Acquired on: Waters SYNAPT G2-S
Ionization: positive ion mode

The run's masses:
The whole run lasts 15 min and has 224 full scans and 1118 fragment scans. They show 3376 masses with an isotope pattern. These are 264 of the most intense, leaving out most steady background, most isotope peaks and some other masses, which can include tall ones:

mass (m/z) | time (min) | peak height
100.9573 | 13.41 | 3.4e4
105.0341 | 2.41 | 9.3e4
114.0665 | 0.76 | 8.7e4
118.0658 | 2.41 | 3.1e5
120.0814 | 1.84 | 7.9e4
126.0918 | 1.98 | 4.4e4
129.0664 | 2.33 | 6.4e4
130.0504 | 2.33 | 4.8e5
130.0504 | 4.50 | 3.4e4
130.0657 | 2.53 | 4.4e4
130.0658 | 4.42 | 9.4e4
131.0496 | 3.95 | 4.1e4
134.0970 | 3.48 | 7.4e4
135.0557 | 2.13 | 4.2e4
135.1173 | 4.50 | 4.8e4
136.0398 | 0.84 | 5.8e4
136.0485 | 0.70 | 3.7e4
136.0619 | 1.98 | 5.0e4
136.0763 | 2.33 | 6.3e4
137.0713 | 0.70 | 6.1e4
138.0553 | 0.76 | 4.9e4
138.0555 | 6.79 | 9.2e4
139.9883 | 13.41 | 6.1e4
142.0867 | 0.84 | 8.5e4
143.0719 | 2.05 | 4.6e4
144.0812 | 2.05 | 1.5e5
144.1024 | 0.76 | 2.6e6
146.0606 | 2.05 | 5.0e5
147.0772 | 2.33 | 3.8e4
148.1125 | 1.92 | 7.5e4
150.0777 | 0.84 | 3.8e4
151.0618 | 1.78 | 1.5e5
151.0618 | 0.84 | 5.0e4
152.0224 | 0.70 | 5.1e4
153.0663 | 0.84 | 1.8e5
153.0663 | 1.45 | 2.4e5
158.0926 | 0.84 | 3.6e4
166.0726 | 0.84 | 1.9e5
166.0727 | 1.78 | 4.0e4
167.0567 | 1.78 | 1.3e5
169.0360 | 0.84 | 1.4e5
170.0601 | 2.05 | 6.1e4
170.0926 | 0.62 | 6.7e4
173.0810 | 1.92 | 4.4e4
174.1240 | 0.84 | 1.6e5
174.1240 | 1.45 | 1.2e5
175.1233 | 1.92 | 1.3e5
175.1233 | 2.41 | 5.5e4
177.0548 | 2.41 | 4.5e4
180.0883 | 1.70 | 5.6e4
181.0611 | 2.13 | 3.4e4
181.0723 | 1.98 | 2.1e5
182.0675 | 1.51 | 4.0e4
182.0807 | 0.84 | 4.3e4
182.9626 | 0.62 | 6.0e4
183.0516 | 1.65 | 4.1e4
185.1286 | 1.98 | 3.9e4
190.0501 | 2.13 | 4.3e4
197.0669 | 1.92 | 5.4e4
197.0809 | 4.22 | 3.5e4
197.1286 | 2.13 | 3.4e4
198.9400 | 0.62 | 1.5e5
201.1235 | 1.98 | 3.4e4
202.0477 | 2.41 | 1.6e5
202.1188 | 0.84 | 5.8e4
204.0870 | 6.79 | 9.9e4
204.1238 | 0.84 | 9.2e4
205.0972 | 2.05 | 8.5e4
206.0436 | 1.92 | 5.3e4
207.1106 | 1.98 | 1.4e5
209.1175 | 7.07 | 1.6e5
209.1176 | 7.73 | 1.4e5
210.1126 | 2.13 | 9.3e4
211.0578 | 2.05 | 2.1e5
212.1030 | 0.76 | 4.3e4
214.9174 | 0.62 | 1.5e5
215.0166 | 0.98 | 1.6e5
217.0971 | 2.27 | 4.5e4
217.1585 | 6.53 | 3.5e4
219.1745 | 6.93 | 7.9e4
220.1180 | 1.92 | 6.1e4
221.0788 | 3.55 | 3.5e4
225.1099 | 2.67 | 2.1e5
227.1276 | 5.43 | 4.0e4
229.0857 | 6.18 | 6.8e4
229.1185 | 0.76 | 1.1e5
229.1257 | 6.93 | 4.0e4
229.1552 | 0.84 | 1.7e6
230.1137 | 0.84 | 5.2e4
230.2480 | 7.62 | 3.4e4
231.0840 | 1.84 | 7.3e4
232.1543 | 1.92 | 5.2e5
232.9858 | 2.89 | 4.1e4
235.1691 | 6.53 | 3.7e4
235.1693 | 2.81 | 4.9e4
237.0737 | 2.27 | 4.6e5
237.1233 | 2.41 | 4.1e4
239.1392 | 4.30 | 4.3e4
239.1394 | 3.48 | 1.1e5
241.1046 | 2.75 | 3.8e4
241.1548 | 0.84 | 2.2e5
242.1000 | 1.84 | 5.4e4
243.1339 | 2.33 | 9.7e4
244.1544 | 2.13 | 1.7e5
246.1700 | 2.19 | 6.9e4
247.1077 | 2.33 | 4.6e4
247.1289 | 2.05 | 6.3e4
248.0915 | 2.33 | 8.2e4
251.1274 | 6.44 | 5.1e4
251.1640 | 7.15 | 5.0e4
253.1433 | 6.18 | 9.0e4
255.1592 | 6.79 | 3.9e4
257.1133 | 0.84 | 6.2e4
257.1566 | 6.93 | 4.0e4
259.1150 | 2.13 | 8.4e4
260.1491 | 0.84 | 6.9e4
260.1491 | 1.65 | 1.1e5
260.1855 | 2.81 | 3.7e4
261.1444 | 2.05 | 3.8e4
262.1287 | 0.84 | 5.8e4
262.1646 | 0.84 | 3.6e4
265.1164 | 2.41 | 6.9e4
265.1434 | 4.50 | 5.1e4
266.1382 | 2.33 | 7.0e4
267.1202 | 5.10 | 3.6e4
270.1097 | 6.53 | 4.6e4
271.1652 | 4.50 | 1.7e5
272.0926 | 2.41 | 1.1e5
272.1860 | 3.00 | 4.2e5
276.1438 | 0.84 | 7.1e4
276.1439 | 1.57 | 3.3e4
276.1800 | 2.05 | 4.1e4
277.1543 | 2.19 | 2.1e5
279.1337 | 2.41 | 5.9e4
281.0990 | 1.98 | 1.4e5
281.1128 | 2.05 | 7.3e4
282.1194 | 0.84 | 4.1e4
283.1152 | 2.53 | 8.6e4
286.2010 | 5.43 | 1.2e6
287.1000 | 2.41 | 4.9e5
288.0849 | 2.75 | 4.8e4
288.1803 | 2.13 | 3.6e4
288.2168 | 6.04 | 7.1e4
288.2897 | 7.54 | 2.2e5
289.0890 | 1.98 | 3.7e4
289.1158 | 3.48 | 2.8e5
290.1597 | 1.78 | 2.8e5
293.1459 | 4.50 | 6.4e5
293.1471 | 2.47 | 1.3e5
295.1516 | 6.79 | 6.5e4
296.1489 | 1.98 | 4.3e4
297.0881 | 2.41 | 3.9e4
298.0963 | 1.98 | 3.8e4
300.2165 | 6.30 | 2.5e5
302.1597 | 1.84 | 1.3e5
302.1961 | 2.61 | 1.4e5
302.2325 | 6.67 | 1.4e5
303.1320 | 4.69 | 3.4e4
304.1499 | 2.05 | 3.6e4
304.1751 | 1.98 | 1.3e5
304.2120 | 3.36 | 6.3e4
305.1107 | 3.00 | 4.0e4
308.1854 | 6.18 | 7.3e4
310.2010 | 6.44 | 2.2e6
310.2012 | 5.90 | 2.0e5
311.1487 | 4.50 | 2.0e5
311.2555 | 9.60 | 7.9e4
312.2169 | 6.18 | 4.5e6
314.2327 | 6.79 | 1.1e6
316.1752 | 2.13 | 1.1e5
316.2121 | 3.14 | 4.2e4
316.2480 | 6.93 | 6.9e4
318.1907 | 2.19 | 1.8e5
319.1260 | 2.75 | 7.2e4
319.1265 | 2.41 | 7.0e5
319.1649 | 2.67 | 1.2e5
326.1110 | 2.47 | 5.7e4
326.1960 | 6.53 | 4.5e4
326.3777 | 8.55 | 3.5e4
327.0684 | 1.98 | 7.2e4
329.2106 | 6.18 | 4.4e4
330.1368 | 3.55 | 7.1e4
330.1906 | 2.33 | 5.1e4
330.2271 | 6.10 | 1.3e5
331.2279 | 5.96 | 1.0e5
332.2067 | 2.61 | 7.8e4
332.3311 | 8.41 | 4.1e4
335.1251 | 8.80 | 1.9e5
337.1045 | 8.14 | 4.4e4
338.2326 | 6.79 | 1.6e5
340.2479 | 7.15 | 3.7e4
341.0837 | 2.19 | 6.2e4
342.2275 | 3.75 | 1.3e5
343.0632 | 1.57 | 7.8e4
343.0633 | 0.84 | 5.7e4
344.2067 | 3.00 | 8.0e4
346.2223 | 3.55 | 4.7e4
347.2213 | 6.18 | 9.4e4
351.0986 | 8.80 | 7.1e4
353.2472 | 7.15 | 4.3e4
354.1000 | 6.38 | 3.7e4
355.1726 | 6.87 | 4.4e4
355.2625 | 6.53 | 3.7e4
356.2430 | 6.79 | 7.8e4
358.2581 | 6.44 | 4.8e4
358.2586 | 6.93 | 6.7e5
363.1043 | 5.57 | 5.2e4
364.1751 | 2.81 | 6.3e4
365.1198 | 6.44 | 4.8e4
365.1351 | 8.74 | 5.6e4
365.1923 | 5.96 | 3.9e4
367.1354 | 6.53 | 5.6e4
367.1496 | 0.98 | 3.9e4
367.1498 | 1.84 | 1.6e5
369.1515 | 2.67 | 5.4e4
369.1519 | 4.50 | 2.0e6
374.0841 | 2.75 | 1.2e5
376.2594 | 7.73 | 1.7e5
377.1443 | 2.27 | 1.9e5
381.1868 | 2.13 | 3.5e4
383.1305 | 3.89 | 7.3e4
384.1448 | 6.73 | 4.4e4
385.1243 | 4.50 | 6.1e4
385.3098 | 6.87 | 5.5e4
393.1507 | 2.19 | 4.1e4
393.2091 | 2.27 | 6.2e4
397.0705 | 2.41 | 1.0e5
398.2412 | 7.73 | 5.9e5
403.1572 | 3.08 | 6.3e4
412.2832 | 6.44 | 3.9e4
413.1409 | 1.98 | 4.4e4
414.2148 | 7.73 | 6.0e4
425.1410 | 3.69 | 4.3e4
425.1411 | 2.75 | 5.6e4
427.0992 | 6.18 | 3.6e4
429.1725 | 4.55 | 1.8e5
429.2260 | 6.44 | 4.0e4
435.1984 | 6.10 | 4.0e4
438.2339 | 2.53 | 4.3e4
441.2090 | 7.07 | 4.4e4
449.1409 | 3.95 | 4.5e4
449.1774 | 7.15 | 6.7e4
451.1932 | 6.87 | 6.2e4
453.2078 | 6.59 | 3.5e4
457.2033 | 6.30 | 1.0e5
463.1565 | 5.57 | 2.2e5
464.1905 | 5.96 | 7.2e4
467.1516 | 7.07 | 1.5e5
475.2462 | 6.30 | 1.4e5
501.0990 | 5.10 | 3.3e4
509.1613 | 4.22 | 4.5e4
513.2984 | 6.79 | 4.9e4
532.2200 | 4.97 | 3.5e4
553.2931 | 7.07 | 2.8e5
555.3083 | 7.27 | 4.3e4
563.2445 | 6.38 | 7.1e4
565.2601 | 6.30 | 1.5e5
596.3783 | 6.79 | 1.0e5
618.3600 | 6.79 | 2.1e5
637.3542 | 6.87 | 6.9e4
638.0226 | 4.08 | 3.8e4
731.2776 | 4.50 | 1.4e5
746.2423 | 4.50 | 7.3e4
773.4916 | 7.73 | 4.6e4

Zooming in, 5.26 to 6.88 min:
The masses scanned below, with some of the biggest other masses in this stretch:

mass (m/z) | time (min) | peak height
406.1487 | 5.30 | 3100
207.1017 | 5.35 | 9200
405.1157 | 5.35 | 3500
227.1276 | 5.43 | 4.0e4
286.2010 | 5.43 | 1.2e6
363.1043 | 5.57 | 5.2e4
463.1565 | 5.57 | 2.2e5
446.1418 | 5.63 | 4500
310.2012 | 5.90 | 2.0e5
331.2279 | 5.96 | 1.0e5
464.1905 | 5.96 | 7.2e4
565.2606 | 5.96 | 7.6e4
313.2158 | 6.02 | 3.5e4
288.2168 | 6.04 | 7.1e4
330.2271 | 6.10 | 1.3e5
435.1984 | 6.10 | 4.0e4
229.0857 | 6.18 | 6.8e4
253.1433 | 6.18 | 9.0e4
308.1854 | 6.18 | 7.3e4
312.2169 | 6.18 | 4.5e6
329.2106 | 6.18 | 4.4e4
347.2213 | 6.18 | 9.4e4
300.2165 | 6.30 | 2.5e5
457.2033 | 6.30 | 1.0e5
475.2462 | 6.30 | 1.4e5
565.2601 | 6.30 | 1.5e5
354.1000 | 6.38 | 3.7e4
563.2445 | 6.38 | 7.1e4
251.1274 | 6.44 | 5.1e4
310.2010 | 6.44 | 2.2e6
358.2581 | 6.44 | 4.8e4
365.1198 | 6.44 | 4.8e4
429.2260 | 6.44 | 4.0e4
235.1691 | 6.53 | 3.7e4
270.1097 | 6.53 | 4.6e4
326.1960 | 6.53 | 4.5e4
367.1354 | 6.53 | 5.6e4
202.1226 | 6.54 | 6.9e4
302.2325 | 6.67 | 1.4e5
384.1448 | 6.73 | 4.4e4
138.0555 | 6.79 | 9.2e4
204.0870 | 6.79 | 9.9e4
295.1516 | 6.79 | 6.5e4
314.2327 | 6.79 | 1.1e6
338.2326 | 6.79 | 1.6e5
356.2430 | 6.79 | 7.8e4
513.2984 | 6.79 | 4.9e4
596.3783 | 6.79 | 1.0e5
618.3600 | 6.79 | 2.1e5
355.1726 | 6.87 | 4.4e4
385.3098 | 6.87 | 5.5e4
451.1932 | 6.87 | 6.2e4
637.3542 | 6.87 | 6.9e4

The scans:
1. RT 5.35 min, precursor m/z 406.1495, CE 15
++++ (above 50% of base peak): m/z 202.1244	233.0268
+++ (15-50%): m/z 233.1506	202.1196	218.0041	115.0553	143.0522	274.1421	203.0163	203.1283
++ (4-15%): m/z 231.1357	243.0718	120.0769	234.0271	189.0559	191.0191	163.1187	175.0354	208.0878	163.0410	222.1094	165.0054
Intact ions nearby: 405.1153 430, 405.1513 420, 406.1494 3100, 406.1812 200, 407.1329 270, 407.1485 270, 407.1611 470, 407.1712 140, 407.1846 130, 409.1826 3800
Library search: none. Formula: undetermined. Fragments with one fitting formula: 115.0553 C9H7+.

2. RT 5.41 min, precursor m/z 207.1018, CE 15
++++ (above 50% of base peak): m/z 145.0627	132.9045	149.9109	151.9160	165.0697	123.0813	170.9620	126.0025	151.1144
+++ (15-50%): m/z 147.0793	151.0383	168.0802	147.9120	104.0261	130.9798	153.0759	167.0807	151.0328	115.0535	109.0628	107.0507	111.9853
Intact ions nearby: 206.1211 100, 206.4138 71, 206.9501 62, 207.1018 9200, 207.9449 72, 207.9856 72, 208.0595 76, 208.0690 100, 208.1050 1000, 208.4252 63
Tentative composition C12H15O3+. This spectrum alone may not be enough to confirm it. Some main peaks are unassigned, so the spectrum may be mixed.

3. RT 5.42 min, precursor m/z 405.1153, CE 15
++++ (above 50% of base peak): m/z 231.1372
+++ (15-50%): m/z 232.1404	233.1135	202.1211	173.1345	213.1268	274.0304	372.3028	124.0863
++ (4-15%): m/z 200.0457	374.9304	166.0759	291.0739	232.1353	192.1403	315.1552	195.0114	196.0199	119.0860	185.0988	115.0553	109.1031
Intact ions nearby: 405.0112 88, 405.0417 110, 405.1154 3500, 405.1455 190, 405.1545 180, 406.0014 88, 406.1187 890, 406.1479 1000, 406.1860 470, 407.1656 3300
Ion formula C18H22NaO9+; adduct and structure open. Another ion of the same compound would help confirm this. (p = 0.92).
Peaks:
115.0553 C9H7+
119.0860 C9H11+
233.1135 C12H18NaO3+

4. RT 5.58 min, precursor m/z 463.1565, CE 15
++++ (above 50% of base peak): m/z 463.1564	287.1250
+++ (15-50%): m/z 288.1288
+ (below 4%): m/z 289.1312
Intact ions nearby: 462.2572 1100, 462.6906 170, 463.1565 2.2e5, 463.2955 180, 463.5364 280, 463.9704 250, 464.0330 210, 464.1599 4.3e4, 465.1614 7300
Ion C21H28NaO10+, likely [M+Na]+ of C21H28O10; structure open. (p = 0.97).
Peaks:
287.1250 C15H20NaO4+
463.1564 C21H28NaO10+ precursor
Candidates for C21H28O10 [M+Na]+, with the chance of each:
gamma-CEHC glucuronide, Cc1c(OC2OC(C(=O)O)C(O)C(O)C2O)cc2c(c1C)OC(C)(CCC(=O)O)CC2 44%
not listed 56%

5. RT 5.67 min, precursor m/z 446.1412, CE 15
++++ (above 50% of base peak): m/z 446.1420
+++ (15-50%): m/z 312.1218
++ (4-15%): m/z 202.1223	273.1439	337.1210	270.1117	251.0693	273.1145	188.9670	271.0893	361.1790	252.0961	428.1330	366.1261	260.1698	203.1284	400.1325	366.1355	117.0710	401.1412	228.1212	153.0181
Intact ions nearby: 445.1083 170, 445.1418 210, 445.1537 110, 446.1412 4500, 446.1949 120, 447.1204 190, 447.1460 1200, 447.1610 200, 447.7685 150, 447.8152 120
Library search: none. Formula: undetermined. Losses from the precursor: H2O to 428.1330, C6H8O6 to 270.1117. Fragments with one fitting formula: 117.0710 C9H9+.

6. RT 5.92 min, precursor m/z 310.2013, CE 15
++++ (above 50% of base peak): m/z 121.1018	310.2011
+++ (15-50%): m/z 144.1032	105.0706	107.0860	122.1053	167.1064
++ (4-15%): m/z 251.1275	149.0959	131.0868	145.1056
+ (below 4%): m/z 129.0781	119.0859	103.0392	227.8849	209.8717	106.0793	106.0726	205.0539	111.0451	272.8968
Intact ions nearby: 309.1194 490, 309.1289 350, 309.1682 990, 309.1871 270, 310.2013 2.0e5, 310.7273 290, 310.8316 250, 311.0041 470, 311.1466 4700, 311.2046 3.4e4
Ion formula C17H28NO4+; adduct and structure open. (p = 0.99).
Peaks:
105.0706 C8H9+
107.0860 C8H11+
121.1018 C9H13+
131.0868 C10H11+
144.1032 C7H14NO2+
149.0959 C10H13O+
167.1064 C10H15O2+
251.1275 C14H19O4+
310.2011 C17H28NO4+ precursor

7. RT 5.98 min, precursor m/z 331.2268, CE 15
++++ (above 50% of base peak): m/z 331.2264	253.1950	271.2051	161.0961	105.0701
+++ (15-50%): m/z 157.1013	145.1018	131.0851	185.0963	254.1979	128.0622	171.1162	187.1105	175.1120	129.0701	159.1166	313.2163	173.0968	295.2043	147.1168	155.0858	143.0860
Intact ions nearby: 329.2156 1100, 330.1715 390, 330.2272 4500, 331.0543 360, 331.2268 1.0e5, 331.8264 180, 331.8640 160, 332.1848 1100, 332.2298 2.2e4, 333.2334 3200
Ion formula C21H31O3+; adduct and structure open. (p = 1.00).
Peaks:
105.0701 C8H9+
129.0701 C10H9+
131.0851 C10H11+
143.0860 C11H11+
145.1018 C11H13+
147.1168 C11H15+
155.0858 C12H11+
157.1013 C12H13+
159.1166 C12H15+
161.0961 C11H13O+
171.1162 C13H15+
173.0968 C12H13O+
175.1120 C12H15O+
185.0963 C13H13O+
187.1105 C13H15O+
253.1950 C19H25+
271.2051 C19H27O+
295.2043 C21H27O+
313.2163 C21H29O2+
331.2264 C21H31O3+ precursor
Candidates for C21H30O3 [M+H]+, with the chance of each:
CC(=O)OC1CCC2(C)C(CCC3C4=CCC(=O)C4(C)CCC32)C1 9%
CC(=O)OC1CCC2(C)C(CCC3C4=CC(=O)CC4(C)CCC32)C1 7%
CC(=O)OC1CCC2(C)C(CCC3C4CCC(=O)C(C)=C4CC32)C1 5%
CC(=O)OC1CCC2(C)C3=CC(=O)C4(C)CCCC4C3CCC2C1 4%
not listed 75%

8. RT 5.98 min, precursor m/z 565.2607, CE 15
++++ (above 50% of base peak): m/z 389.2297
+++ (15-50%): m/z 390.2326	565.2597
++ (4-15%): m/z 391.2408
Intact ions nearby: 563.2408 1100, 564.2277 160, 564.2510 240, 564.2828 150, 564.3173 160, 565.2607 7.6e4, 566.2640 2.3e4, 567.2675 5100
Ion C27H42NaO11+, likely [M+Na]+ of C27H42O11; structure open. (p = 0.99).
Peaks:
389.2297 C21H34NaO5+
565.2597 C27H42NaO11+ precursor
Candidates for C27H42O11 [M+Na]+, with the chance of each:
Cortolone-3-glucuronide, CC12CC(OC3OC(C(=O)O)C(O)C(O)C3O)CCC1CCC1C2C(=O)CC2(C)C1CCC2(O)C(O)CO 21%
CC12CCC(O)CC1CCC1C2C(O)CC2(C)C1CCC2(O)C(=O)COC1OC(C(=O)O)C(O)C(O)C1O 11%
CC12CCC(OC3OC(C(=O)O)C(O)C(O)C3O)CC1CCC1C2C(O)CC2(C)C1CCC2(O)C(=O)CO 8%
CC12CC(=O)C(OC3OC(C(=O)O)C(O)C(O)C3O)CC1CCC1C2C(O)CC2(C)C1CCC2(O)CCO 5%
not listed 55%

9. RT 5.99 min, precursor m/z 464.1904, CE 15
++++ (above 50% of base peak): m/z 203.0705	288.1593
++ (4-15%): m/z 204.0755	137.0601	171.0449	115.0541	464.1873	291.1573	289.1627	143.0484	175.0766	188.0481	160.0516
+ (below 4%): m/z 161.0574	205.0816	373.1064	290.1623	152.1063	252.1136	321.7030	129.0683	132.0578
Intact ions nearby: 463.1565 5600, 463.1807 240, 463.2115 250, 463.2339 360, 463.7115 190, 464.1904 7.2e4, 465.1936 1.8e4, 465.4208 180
Ion C23H30NO9+, likely [M+H]+ of C23H29NO9; structure open. (p = 0.94).
Peaks:
115.0541 C9H7+
137.0601 C8H9O2+
143.0484 C10H7O+
171.0449 C11H7O2+
175.0766 C11H11O2+
203.0705 C12H11O3+
288.1593 C17H22NO3+
291.1573 C17H23O4+
464.1873 C23H30NO9+ precursor
Candidates for C23H29NO9 [M+H]+, with the chance of each:
COc1cc(C=CC=CC(=O)N2CCCCC2)ccc1OC1OC(C(=O)O)C(O)C(O)C1O (in silico) 21%
COc1ccc(C=CC=CC(=O)N2CCCCC2)cc1OC1OC(C(=O)O)C(O)C(O)C1O (in silico) 3%
not listed 76%

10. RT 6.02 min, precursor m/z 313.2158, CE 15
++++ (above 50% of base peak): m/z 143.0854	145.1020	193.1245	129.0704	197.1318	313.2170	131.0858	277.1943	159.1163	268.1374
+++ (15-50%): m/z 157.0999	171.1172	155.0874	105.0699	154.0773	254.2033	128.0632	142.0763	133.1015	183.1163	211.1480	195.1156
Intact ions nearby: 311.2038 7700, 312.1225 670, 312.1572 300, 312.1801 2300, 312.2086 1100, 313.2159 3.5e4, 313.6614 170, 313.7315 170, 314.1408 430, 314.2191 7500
Ion formula C21H29O2+; adduct and structure open. (p = 1.00).
Peaks:
105.0699 C8H9+
129.0704 C10H9+
131.0858 C10H11+
133.1015 C10H13+
143.0854 C11H11+
145.1020 C11H13+
157.0999 C12H13+
159.1163 C12H15+
171.1172 C13H15+
183.1163 C14H15+
195.1156 C15H15+
197.1318 C15H17+
211.1480 C16H19+
277.1943 C21H25+
313.2170 C21H29O2+ precursor
Candidates for C21H32O4 [M+H-2H2O]+, with the chance of each:
17alpha,21-Dihydroxypregnenolone, CC12CCC(O)CC1=CCC1C2CCC2(C)C1CCC2(O)C(=O)CO 36%
CC12CC=CCC1CCC1C2C(O)CC2(C)C1CCC2(O)C(=O)CO 9%
not listed 55%

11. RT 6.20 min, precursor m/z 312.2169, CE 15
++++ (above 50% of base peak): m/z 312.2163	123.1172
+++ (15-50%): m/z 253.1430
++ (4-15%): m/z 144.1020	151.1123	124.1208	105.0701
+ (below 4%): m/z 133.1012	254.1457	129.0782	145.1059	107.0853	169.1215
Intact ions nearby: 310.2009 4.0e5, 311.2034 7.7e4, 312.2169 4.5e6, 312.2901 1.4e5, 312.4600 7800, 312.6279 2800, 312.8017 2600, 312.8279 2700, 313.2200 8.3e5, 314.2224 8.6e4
Ion formula C17H30NO4+; adduct and structure open. (p = 0.93).
Peaks:
105.0701 C8H9+
123.1172 C9H15+
144.1020 C7H14NO2+
151.1123 C10H15O+
253.1430 C14H21O4+
312.2163 C17H30NO4+ precursor
Candidates for C17H29NO4 [M+H]+, with the chance of each:
CC(C)=CCCC(C)=CC(=O)OC(CC(=O)[O-])C[N+](C)(C)C 23%
not listed 77%

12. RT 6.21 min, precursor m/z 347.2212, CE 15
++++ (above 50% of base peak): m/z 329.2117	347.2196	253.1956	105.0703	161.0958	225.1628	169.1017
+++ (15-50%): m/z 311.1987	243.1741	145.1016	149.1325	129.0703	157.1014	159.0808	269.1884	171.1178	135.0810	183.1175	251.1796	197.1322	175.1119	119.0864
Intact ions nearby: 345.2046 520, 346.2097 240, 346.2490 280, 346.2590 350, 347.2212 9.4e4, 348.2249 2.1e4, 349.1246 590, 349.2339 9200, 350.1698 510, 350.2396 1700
Ion formula C21H31O4+; adduct and structure open. (p = 1.00).
Peaks:
105.0703 C8H9+
119.0864 C9H11+
129.0703 C10H9+
135.0810 C9H11O+
145.1016 C11H13+
149.1325 C11H17+
157.1014 C12H13+
159.0808 C11H11O+
161.0958 C11H13O+
169.1017 C13H13+
171.1178 C13H15+
175.1119 C12H15O+
183.1175 C14H15+
197.1322 C15H17+
225.1628 C17H21+
243.1741 C17H23O+
251.1796 C19H23+
253.1956 C19H25+
269.1884 C19H25O+
311.1987 C21H27O2+
329.2117 C21H29O3+
347.2196 C21H31O4+ precursor

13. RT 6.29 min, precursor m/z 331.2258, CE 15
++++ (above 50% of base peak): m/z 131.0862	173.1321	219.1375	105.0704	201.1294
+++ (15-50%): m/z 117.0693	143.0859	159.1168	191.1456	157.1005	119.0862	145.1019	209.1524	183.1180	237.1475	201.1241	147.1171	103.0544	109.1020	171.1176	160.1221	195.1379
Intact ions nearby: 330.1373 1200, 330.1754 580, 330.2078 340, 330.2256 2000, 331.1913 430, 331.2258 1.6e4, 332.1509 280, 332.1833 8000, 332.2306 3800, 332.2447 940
Ion formula C21H31O3+; adduct and structure open. (p = 0.97).
Peaks:
103.0544 C8H7+
105.0704 C8H9+
109.1020 C8H13+
117.0693 C9H9+
119.0862 C9H11+
131.0862 C10H11+
143.0859 C11H11+
145.1019 C11H13+
147.1171 C11H15+
157.1005 C12H13+
159.1168 C12H15+
171.1176 C13H15+
173.1321 C13H17+
183.1180 C14H15+
195.1379 C12H19O2+
209.1524 C13H21O2+
219.1375 C14H19O2+
237.1475 C14H21O3+

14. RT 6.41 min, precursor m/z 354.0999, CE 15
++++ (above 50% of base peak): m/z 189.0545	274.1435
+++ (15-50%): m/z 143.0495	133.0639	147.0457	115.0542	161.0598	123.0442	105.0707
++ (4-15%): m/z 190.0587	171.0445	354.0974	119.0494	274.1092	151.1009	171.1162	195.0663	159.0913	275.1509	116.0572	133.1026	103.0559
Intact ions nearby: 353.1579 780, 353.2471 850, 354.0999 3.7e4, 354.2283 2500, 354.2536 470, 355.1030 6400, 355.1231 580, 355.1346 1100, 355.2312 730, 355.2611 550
Ion C16H20NO6S+, likely [M+H]+ of C16H19NO6S; structure open. (p = 0.94).
Peaks:
105.0707 C8H9+
115.0542 C9H7+
119.0494 C8H7O+
123.0442 C7H7O2+
133.0639 C9H9O+
133.1026 C10H13+
143.0495 C10H7O+
161.0598 C10H9O2+
171.0445 C11H7O2+
171.1162 C13H15+
189.0545 C11H9O3+
195.0663 C10H11O4+
274.1435 C16H20NO3+
354.0974 C16H20NO6S+ precursor
Candidates for C16H19NO6S [M+H]+, with the chance of each:
O=C(C=CC=Cc1ccc(O)c(OS(=O)(=O)O)c1)N1CCCCC1 (in silico) 8%
O=C(C=CC=Cc1ccc(OS(=O)(=O)O)c(O)c1)N1CCCCC1 (in silico) 7%
not listed 85%

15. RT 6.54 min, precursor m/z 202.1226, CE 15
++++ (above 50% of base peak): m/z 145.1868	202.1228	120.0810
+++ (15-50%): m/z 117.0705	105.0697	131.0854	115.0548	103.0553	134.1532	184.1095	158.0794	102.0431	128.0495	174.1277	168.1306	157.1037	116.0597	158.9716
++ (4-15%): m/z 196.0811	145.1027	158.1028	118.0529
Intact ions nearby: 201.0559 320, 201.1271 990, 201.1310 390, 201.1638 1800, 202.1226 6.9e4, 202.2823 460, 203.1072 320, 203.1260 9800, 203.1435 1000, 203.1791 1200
Tentative composition C13H16NO+.

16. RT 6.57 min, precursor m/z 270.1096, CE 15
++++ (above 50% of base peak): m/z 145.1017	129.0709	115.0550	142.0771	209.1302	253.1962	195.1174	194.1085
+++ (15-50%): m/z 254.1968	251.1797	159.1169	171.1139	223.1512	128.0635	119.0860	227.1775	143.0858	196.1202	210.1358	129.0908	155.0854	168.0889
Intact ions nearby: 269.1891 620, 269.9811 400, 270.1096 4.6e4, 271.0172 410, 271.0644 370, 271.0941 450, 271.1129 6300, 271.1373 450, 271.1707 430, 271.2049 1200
Tentative composition C14H17NNaO3+. Another ion of the same compound would help confirm this.

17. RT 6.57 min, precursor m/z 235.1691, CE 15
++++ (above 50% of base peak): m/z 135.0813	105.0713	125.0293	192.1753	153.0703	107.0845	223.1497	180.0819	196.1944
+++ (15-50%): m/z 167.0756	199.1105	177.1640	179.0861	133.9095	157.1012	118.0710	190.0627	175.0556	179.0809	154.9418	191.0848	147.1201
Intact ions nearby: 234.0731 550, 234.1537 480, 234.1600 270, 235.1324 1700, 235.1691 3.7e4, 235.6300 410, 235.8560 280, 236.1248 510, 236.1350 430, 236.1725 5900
Tentative composition C15H23O2+. Some main peaks are unassigned, so the spectrum may be mixed.

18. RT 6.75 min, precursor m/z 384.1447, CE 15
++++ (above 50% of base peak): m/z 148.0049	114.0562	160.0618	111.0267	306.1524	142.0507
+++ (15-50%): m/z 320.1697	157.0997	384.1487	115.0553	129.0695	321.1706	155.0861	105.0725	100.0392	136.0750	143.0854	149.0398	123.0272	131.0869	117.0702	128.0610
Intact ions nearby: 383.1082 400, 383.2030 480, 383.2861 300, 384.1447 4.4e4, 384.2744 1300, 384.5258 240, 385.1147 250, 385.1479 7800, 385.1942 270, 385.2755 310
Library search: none. Formula: undetermined. Fragments with one fitting formula: 155.0861 C12H11+, 117.0702 C9H9+, 115.0553 C9H7+, 114.0562 C5H8NO2+, 100.0392 C4H6NO2+.

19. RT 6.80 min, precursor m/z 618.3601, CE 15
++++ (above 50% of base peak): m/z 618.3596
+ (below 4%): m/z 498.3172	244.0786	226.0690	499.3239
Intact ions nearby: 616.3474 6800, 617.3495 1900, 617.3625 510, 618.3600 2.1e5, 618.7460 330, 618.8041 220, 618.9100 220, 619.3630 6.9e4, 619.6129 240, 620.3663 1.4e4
Tentatively CC(=O)NC1C(OC2CCC3(C)C(C2)CC(O)C2C3CCC3(C)C(C(C)CCC(=O)O)CCC23)OC(CO)C(O)C1O or a related isomer (C32H53NO9, [M+Na]+). (p = 0.51).
Peaks:
226.0690 C8H13NNaO5+
244.0786 C8H15NNaO6+
498.3172 C28H45NNaO5+
618.3596 C32H53NNaO9+ precursor
Candidates for C32H53NO9 [M+Na]+, with the chance of each:
CC(=O)NC1C(OC2CCC3(C)C(C2)CC(O)C2C3CCC3(C)C(C(C)CCC(=O)O)CCC23)OC(CO)C(O)C1O 12%
CC(=O)NC1C(OC2CC3C4CCC(C(C)CCC(=O)O)C4(C)CCC3C3(C)CCC(O)CC23)OC(CO)C(O)C1O 11%
CC(=O)NC1C(OC2CCC3(C)C(CCC4C3CC(O)C3(C)C(C(C)CCC(=O)O)CCC43)C2)OC(CO)C(O)C1O 9%
CC(=O)NC1C(OC2CC3CC(O)CCC3(C)C3CCC4(C)C(C(C)CCC(=O)O)CCC4C23)OC(CO)C(O)C1O 6%
CC(=O)NC1C(OC2CCC3(C)C(C2)C(O)CC2C4CCC(C(C)CCC(=O)O)C4(C)CCC23)OC(CO)C(O)C1O 5%
not listed 57%

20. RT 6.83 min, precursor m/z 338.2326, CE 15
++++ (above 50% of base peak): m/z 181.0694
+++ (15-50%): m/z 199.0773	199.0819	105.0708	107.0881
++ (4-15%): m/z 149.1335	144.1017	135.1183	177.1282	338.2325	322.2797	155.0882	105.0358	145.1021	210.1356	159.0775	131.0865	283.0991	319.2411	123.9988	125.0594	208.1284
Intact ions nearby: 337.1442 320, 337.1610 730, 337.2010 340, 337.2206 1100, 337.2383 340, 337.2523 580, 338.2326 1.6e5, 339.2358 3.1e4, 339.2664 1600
Tentative composition C19H32NO4+. This scan alone may not settle the call. Some main peaks are unassigned, so the spectrum may be mixed.

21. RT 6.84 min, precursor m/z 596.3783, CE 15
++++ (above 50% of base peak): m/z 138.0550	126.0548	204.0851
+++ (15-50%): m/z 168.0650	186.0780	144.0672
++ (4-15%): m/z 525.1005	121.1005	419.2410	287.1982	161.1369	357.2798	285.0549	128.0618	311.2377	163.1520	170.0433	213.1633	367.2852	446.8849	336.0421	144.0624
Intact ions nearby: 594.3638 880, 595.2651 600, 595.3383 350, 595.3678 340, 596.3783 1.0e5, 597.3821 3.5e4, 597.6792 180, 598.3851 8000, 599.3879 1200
Comes out with scan 19, and the two masses fit one molecule, C32H53NO9, as [M+Na]+ there and [M+H]+ here. The ion is then C32H54NO9+.
Peaks:
121.1005 C9H13+
126.0548 C6H8NO2+
138.0550 C7H8NO2+
168.0650 C8H10NO3+
204.0851 C8H14NO5+
213.1633 C16H21+
311.2377 C22H31O+
357.2798 C24H37O2+
367.2852 C22H39O4+
419.2410 C24H35O6+
Candidates for C32H53NO9 [M+H]+, with the chance of each:
CC(=O)NC1C(OC2CCC3(C)C(C2)CC(O)C2C3CCC3(C)C(C(C)CCC(=O)O)CCC23)OC(CO)C(O)C1O 20%
CC(=O)NC1C(OC2CCC3(C)C(CCC4C3CC(O)C3(C)C(C(C)CCC(=O)O)CCC43)C2)OC(CO)C(O)C1O 11%
CC(=O)NC1C(OC2CCC3(C)C(C2)C(O)CC2C4CCC(C(C)CCC(=O)O)C4(C)CCC23)OC(CO)C(O)C1O 6%
CC(=O)NC1C(OC2CC3C4CCC(C(C)CCC(=O)O)C4(C)CCC3C3(C)CCC(O)CC23)OC(CO)C(O)C1O 4%
CC(=O)NC1C(OC2CC3CC(O)CCC3(C)C3CCC4(C)C(C(C)CCC(=O)O)CCC4C23)OC(CO)C(O)C1O 4%
not listed 55%

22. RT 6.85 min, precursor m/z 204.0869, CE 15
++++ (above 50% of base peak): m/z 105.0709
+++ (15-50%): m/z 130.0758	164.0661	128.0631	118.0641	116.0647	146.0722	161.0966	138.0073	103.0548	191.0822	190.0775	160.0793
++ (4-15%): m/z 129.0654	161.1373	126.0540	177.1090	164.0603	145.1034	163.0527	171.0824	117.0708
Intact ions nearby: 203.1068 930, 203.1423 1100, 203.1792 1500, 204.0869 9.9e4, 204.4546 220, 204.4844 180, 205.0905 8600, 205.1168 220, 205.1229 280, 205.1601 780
Ion formula C8H14NO5+; adduct and structure open. This scan alone may not settle the call. Some main peaks are unassigned, so the spectrum may be mixed.

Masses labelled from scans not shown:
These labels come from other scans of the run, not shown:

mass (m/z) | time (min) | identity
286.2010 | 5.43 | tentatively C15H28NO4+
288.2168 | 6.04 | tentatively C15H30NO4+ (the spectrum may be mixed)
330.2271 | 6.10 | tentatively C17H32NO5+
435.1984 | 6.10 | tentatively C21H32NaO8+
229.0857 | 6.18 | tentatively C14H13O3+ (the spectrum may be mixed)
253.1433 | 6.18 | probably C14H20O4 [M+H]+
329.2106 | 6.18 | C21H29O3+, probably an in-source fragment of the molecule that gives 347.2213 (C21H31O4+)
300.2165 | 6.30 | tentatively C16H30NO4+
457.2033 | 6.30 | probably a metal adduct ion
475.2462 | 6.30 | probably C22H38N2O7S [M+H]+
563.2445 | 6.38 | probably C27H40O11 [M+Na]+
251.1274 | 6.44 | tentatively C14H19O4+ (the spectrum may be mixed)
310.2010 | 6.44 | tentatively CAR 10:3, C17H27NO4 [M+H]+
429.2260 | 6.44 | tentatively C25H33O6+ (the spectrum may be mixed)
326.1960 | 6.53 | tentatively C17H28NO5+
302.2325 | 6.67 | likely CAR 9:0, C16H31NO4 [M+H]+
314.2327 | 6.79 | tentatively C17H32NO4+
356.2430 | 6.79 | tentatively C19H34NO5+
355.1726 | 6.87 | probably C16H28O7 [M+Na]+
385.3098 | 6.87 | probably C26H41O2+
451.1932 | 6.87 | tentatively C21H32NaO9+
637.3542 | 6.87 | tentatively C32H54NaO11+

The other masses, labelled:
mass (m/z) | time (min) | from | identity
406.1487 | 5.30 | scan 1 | unlabelled
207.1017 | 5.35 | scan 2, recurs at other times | tentatively C12H15O3+ (the spectrum may be mixed) (perhaps background, or a peak's tail)
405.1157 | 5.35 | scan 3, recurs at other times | probably C18H22NaO9+ (perhaps background, or a peak's tail)
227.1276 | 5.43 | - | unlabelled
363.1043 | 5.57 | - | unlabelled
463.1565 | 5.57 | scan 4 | probably C21H28O10 [M+Na]+
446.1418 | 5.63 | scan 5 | unlabelled
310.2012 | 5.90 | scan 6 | C17H28NO4+
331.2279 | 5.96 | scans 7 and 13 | C21H31O3+
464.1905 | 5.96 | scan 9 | probably C23H29NO9 [M+H]+
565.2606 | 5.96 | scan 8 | probably C27H42O11 [M+Na]+
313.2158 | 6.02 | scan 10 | C21H29O2+
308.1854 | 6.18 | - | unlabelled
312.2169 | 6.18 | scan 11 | C17H30NO4+
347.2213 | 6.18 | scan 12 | C21H31O4+
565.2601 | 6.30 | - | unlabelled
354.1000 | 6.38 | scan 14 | probably C16H19NO6S [M+H]+
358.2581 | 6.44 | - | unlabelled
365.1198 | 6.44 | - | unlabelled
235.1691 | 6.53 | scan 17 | tentatively C15H23O2+ (the spectrum may be mixed)
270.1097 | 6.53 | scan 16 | tentatively C14H17NNaO3+
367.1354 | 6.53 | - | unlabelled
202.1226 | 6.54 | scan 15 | tentatively C13H16NO+
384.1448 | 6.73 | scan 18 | unlabelled
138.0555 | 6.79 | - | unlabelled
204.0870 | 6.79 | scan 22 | probably C8H14NO5+ (the spectrum may be mixed)
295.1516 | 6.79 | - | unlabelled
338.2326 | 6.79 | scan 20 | tentatively C19H32NO4+ (the spectrum may be mixed)
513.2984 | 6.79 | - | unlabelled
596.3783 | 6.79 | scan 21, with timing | probably [M+H]+ of the molecule that gives 618.3600 (C32H53NO9)
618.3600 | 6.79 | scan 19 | tentatively CC(=O)NC1C(OC2CCC3(C)C(C2)CC(O)C2C3CCC3(C)C(C(C)CCC(=O)O)CCC23)OC(CO)C(O)C1O or an isomer, C32H53NO9 [M+Na]+

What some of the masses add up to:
- At 6.79 min, 2 masses probably come from one molecule, tentatively CC(=O)NC1C(OC2CCC3(C)C(C2)CC(O)C2C3CCC3(C)C(C(C)CCC(=O)O)CCC23)OC(CO)C(O)C1O or an isomer (C32H53NO9): 618.3600 [M+Na]+ and 596.3783 [M+H]+.